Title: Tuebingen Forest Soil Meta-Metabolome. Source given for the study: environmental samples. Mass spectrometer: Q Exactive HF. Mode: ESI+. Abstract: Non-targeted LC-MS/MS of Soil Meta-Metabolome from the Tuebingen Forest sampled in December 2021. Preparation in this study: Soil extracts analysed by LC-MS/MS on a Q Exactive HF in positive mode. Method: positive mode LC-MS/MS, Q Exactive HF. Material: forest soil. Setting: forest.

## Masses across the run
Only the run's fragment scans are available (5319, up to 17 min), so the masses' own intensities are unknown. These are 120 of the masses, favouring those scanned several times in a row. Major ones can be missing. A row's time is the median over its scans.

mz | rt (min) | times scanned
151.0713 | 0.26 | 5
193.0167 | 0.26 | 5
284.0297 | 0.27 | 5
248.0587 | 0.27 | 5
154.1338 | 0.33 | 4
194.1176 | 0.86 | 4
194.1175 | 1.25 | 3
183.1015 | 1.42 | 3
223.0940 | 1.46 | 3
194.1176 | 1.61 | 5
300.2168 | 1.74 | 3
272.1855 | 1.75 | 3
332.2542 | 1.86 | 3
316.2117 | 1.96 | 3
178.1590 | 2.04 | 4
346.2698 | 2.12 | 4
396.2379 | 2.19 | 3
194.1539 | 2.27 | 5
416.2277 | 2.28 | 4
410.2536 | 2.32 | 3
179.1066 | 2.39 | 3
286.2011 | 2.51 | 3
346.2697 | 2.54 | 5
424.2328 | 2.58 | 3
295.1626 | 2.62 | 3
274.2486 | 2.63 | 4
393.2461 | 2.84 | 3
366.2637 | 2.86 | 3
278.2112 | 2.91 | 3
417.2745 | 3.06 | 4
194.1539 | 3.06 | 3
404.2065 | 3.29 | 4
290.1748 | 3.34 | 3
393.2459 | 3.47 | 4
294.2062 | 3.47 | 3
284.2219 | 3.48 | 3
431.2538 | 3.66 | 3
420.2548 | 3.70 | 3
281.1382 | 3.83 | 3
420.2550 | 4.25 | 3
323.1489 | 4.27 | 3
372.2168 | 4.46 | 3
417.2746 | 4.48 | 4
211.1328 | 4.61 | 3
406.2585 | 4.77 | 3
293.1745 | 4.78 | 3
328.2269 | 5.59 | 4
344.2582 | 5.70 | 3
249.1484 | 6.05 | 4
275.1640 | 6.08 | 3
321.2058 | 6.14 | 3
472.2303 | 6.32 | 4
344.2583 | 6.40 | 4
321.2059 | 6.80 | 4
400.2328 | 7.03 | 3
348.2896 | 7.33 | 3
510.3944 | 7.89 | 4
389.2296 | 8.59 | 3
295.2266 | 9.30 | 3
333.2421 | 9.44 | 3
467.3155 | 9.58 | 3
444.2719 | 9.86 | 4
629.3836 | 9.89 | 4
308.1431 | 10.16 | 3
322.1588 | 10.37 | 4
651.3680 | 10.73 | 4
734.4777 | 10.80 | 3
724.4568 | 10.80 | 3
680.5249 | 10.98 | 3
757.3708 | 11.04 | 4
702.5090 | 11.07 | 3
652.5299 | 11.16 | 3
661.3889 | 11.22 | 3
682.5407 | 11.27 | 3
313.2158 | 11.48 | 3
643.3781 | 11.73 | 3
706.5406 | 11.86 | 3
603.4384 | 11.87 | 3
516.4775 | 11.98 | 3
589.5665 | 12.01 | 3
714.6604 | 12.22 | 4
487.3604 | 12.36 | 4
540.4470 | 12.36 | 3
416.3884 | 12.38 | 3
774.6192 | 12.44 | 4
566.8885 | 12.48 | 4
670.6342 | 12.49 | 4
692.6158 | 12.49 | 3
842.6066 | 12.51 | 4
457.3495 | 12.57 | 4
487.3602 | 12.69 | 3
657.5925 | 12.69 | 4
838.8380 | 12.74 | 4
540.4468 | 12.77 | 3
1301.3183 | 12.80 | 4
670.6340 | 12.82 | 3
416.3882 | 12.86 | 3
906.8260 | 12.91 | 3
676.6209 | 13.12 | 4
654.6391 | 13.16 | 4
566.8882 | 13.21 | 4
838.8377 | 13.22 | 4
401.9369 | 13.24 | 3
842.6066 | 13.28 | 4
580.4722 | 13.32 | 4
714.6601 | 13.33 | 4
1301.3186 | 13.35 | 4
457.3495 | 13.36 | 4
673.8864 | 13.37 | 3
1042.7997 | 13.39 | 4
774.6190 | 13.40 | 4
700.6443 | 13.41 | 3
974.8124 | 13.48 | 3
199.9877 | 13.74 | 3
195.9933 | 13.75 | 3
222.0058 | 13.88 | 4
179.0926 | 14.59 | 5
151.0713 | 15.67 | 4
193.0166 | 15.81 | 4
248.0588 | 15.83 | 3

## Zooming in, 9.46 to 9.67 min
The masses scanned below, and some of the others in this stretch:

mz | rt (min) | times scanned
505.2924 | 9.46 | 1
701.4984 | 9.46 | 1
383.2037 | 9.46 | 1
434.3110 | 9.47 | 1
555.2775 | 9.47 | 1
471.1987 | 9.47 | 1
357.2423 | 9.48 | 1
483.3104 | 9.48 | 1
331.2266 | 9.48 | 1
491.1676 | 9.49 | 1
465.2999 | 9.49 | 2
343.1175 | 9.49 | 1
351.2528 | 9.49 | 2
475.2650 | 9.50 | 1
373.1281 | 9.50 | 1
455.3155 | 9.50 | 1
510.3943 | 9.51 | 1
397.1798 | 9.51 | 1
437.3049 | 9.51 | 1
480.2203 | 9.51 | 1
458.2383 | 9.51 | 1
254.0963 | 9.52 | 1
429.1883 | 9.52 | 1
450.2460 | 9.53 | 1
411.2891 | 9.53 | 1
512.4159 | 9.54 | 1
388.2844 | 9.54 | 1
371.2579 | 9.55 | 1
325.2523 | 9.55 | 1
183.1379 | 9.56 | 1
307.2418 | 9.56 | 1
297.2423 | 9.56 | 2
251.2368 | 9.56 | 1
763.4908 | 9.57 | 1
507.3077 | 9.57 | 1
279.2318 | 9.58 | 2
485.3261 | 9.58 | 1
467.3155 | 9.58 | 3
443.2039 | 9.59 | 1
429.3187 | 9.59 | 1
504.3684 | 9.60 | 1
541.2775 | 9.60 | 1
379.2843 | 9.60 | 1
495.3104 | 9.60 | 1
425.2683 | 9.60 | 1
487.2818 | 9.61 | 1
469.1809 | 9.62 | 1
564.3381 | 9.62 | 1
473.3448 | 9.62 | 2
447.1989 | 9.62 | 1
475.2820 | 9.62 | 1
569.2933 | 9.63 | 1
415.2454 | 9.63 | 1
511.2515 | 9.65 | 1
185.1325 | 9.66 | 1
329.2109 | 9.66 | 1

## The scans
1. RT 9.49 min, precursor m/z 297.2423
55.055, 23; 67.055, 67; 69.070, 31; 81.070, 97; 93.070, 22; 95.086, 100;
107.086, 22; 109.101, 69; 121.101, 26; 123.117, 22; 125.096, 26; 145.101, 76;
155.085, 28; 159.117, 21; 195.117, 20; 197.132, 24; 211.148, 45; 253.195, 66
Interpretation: Assigned product ions: 125.096 C8H13O+, 109.101 C8H13+, 95.086 C7H11+, 81.070 C6H9+, 69.070 C5H9+, 67.055 C5H7+. Ion formula C18H33O3+; adduct and structure open.

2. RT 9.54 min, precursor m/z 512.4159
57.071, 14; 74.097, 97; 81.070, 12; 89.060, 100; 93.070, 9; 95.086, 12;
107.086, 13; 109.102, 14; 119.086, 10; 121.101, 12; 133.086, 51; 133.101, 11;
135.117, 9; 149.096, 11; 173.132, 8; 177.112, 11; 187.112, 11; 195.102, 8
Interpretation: Assigned ions: 109.102 C8H13+, 107.086 C8H11+, 89.060 C4H9O2+, 57.071 C4H9+. Ion formula probably C26H58NO8+.

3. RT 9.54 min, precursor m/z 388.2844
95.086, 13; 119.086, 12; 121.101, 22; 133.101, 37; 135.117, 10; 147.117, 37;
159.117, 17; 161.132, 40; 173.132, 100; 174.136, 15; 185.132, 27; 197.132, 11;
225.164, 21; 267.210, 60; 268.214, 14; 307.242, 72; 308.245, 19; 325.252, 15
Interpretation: Assigned ions: 307.242 C23H31+, 267.210 C20H27+, 185.132 C14H17+, 161.132 C12H17+. Likely formula C24H34O3 ([M+NH4]+, ion C24H38NO3+).

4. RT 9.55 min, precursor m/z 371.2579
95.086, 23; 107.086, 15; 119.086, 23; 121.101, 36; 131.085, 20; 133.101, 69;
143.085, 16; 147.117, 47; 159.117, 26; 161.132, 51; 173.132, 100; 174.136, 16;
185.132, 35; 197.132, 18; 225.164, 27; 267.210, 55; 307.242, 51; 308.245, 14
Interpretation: Elutes with scan 3, and together they fit one molecule, C24H34O3, as [M+NH4]+ there and [M+H]+ here. That would make the ion C24H35O3+.
Structure candidates for C24H34O3 [M+H]+, most likely first:
CC(C)c1ccc2c(c1)CCC1C2(C)CCC(O)C1(C)COC(=O)C1CC1, p=0.19
none of these, p=0.81

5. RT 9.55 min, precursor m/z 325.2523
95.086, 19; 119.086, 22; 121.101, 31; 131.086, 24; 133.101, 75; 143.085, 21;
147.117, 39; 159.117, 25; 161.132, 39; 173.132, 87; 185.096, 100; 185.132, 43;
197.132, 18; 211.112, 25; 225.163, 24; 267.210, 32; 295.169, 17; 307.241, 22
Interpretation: Assigned product ions: 267.210 C20H27+, 225.163 C17H21+, 211.112 C15H15O+, 185.132 C14H17+, 185.096 C13H13O+, 161.132 C12H17+. Ion formula probably C23H33O+.

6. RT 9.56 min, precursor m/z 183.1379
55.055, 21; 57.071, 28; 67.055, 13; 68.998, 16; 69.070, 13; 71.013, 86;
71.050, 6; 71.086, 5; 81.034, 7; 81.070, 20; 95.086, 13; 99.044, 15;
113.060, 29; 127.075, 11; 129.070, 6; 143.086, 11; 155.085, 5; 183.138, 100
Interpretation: Fragment formulas: 113.060 C6H9O2+, 81.070 C6H9+, 71.013 C3H3O2+, 68.998 C3HO2+, 57.071 C4H9+, 55.055 C4H7+. Likely formula C11H18O2 ([M+H]+, ion C11H19O2+).
Structure candidates for C11H18O2 [M+H]+, most likely first:
2-hexyl-2,3-dihydropyran-4-one, CCCCCCC1CC(=O)C=CO1, p=0.18
4-hexyl-3-hydroxycyclopent-2-en-1-one, CCCCCCC1CC(=O)C=C1O, p=0.04
3-methyl-2-pentyl-2,3-dihydropyran-4-one, CCCCCC1OC=CC(=O)C1C, p=0.04
2-methyl-2-pentyl-3H-pyran-4-one, CCCCCC1(C)CC(=O)C=CO1, p=0.04
none of these, p=0.70

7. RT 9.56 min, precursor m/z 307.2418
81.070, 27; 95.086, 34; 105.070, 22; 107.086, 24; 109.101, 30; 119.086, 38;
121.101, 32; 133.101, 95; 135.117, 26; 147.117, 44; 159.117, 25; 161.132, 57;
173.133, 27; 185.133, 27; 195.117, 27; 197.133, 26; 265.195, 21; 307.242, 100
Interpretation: Assigned ions: 161.132 C12H17+, 119.086 C9H11+, 109.101 C8H13+, 95.086 C7H11+. Ion formula probably C23H31+.

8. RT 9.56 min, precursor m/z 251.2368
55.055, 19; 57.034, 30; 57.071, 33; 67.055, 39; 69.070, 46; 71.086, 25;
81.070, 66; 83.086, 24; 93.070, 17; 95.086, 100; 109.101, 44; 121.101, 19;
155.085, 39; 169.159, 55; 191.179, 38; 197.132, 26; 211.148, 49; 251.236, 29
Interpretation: Likely formula C17H30O ([M+H]+, ion C17H31O+).
Structure candidates for C17H30O [M+H]+, most likely first:
CCCCCCCCC(=O)C=CC1CCCCC1 (in silico), p=0.11
none of these, p=0.89

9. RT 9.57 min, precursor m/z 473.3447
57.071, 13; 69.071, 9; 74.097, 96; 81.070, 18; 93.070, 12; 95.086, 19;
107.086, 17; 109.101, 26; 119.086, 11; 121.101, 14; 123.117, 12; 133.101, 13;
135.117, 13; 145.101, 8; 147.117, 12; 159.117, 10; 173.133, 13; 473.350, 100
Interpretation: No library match. Formula: undetermined. Fragments with one fitting formula: 109.101 C8H13+, 107.086 C8H11+, 95.086 C7H11+, 81.070 C6H9+, 74.097 C4H12N+.

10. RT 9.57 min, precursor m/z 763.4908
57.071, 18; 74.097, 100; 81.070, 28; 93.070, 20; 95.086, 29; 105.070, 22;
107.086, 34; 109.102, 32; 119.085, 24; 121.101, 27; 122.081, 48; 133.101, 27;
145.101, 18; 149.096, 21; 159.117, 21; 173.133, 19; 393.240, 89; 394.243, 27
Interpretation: Elutes with scan 3, and the two masses fit one molecule, C24H34O3, as [M+NH4]+ there and [2M+Na]+ here. Going by this scan only: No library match. Formula: undetermined. Fragments with one fitting formula: 122.081 C4H12NO3+, 109.102 C8H13+, 107.086 C8H11+, 95.086 C7H11+, 74.097 C4H12N+.

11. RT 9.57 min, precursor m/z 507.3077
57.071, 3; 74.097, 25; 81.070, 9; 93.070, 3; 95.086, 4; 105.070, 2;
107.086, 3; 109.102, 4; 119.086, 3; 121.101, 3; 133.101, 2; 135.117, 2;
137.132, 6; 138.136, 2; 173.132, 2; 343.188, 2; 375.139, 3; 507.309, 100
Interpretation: Ion formula C30H44NaO5+; adduct and structure open. Another ion of the same compound would help confirm this.

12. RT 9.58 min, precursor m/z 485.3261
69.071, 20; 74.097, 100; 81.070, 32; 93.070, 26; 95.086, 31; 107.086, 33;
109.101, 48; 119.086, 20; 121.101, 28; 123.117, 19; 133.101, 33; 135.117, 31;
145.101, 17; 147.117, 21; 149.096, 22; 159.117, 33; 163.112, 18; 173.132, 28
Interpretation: Peaks explained: 109.101 C8H13+, 107.086 C8H11+, 95.086 C7H11+, 81.070 C6H9+. Ion formula C30H45O5+; adduct and structure open.

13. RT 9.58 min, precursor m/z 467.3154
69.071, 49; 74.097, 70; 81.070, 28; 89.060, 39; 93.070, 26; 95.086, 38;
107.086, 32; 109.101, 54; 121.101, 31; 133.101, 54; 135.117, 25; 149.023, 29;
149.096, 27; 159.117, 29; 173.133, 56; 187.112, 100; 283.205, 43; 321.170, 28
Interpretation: Ion formula C30H43O4+; adduct and structure open. This scan alone may not settle the call.

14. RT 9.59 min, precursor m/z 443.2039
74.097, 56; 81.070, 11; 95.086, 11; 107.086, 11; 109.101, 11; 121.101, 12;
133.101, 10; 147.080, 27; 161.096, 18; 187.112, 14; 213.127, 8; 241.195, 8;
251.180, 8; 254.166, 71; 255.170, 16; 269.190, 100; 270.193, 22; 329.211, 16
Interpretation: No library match. Formula: undetermined. Fragments with one fitting formula: 161.096 C11H13O+, 147.080 C10H11O+, 109.101 C8H13+, 95.086 C7H11+, 81.070 C6H9+.

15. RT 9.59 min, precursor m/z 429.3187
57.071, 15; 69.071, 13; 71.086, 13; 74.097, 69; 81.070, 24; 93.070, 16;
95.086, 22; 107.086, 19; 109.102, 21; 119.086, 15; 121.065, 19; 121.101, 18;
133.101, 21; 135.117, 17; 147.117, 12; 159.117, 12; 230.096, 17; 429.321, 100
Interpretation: Ion formula probably C22H46NaO6+. Another ion of the same compound would help confirm this.

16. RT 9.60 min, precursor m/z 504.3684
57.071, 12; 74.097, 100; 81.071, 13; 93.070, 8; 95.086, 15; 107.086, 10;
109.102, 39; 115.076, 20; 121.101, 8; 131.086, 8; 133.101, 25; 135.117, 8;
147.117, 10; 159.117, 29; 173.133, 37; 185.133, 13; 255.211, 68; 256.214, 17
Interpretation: Fragments: 255.211 C19H27+, 185.133 C14H17+, 115.076 C6H11O2+, 109.102 C8H13+, 95.086 C7H11+, 81.071 C6H9+. Ion formula C30H50NO5+; adduct and structure open.

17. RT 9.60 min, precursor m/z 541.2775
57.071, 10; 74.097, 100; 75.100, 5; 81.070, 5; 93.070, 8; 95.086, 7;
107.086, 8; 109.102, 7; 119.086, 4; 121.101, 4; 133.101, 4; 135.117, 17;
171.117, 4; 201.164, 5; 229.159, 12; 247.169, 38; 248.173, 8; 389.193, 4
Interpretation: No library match. Formula: undetermined. Fragments with one fitting formula: 109.102 C8H13+, 107.086 C8H11+, 95.086 C7H11+, 93.070 C7H9+.

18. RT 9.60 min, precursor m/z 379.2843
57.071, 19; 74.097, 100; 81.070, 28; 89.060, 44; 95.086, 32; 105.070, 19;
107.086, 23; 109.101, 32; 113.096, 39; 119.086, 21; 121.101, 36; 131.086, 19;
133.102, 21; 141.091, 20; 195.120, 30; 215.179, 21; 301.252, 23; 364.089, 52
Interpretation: Fragment formulas: 113.096 C7H13O+, 95.086 C7H11+. Likely formula C23H38O4 ([M+H]+, ion C23H39O4+).

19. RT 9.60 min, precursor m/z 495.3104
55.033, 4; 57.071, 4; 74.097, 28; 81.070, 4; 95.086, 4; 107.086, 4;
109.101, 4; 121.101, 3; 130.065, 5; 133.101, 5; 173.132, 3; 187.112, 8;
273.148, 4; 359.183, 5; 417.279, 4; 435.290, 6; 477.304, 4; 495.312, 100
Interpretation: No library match. Formula: undetermined. Mass differences fit C2H4O2 to 435.290. Fragments with one fitting formula: 130.065 C9H8N+, 109.101 C8H13+, 107.086 C8H11+, 95.086 C7H11+, 74.097 C4H12N+.

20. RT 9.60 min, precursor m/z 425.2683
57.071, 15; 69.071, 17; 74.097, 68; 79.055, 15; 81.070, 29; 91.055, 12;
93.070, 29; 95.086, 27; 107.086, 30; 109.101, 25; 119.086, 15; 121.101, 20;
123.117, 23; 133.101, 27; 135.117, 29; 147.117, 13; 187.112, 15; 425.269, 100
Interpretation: Assigned ions: 107.086 C8H11+, 95.086 C7H11+, 93.070 C7H9+, 81.070 C6H9+. Ion formula probably C27H37O4+.

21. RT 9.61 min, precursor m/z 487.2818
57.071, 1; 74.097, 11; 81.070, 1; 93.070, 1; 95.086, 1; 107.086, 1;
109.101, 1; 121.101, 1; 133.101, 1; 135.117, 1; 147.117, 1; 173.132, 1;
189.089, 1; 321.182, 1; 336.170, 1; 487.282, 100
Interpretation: Ion formula probably C30H40NaO4+. Another ion of the same compound would help confirm this.

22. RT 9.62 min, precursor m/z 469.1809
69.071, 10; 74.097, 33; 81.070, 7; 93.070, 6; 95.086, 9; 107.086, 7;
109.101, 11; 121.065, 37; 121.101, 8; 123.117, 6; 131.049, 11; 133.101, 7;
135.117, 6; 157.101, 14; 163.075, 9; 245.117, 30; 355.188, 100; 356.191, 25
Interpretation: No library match. Formula: undetermined. Fragments with one fitting formula: 157.101 C12H13+, 121.065 C8H9O+, 109.101 C8H13+, 107.086 C8H11+, 95.086 C7H11+.

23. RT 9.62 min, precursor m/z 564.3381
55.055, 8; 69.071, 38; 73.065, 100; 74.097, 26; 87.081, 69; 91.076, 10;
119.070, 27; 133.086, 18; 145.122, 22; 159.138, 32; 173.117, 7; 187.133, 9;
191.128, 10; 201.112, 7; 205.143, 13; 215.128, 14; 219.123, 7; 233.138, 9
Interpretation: Assigned product ions: 87.081 C5H11O+, 73.065 C4H9O+, 69.071 C5H9+. Ion formula probably C27H50NO11+.

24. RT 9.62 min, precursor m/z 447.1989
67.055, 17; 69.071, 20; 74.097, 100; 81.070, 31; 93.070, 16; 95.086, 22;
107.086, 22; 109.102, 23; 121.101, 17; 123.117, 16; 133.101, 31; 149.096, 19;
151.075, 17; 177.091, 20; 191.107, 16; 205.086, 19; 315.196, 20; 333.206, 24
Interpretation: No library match. Formula: undetermined. Fragments with one fitting formula: 109.102 C8H13+, 107.086 C8H11+, 95.086 C7H11+, 93.070 C7H9+, 81.070 C6H9+.

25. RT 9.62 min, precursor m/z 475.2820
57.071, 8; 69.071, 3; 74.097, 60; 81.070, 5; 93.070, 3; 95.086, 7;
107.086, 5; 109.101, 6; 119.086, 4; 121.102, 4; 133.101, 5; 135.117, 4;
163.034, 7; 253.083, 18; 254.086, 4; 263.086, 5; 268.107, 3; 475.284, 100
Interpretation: Ion formula C29H40NaO4+; adduct and structure open. Another ion of the same compound would help confirm this.

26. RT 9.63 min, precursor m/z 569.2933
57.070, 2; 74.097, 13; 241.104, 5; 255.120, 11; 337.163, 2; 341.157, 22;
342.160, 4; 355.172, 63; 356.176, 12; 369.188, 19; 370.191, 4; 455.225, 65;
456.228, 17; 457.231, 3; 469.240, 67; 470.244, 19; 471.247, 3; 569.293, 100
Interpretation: Likely formula C27H46O11 ([M+Na]+, ion C27H46NaO11+). Another ion of the same compound would help confirm this.

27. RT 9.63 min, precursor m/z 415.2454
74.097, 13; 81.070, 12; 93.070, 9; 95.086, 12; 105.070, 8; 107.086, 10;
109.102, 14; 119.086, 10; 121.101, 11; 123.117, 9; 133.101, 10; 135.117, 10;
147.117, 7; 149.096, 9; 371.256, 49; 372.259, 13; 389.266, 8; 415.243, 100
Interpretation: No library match. Formula: undetermined. Mass differences fit CO2 to 371.256. Fragments with one fitting formula: 109.102 C8H13+, 107.086 C8H11+, 95.086 C7H11+, 81.070 C6H9+, 74.097 C4H12N+.

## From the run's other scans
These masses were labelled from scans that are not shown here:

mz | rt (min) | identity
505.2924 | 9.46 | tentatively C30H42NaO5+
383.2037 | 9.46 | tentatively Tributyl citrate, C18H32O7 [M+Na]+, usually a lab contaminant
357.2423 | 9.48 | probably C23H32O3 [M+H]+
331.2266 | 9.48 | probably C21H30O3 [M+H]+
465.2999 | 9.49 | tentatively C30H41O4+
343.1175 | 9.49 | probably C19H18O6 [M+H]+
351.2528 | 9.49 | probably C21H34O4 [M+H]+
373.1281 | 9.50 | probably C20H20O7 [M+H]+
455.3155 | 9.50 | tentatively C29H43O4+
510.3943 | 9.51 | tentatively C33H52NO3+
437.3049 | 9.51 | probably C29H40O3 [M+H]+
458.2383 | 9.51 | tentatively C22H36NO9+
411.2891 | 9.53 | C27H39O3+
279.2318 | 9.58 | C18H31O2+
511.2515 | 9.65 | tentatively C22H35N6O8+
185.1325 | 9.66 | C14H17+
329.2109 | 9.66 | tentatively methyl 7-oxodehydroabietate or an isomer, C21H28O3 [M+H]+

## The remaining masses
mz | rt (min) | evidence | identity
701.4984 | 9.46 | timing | probably [2M+H]+ of the molecule that gives 351.2528 (C21H34O4)
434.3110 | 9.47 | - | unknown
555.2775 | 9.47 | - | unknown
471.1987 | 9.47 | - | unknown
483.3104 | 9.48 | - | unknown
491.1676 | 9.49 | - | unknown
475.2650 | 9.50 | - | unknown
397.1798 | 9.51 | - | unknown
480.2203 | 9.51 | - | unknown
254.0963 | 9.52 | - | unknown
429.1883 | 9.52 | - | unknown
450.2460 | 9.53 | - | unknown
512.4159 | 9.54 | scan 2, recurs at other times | tentatively C26H58NO8+ (perhaps background, or a peak's tail)
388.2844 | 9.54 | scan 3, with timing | probably [M+NH4]+ of the molecule that gives 371.2579 (C24H34O3)
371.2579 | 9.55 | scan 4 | probably C24H34O3 [M+H]+
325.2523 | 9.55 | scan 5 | tentatively C23H33O+
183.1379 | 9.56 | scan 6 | probably C11H18O2 [M+H]+
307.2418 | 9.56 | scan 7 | tentatively C23H31+
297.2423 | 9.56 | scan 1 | C18H33O3+
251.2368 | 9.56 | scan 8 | probably C17H30O [M+H]+
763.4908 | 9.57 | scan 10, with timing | probably [2M+Na]+ of the molecule that gives 371.2579 (C24H34O3)
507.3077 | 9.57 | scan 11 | probably C30H44NaO5+
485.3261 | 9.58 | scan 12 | C30H45O5+
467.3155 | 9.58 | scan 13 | probably C30H43O4+
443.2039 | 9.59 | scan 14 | unknown
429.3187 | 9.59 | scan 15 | tentatively C22H46NaO6+
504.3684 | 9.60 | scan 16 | C30H50NO5+
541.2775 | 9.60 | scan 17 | unknown
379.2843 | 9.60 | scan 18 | probably C23H38O4 [M+H]+
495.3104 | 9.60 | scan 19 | unknown
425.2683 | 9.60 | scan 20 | tentatively C27H37O4+
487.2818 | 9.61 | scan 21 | tentatively C30H40NaO4+
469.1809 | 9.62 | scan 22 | unknown
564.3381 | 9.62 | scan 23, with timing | probably [M+NH4]+ of the molecule that gives 569.2933 (C27H46O11)
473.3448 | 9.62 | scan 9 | unknown
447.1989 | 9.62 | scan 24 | unknown
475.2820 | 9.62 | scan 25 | probably C29H40NaO4+
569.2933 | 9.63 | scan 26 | probably C27H46O11 [M+Na]+
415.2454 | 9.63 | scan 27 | unknown

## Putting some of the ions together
- At 9.49 min, 2 masses probably come from one molecule, C21H34O4: 351.2528 [M+H]+ and 701.4984 [2M+H]+.
- At 9.55 min, 3 masses probably come from one molecule, C24H34O3: 371.2579 [M+H]+, 388.2844 [M+NH4]+ and 763.4908 [2M+Na]+.
- At 9.63 min, 2 masses probably come from one molecule, C27H46O11: 569.2933 [M+Na]+ and 564.3381 [M+NH4]+.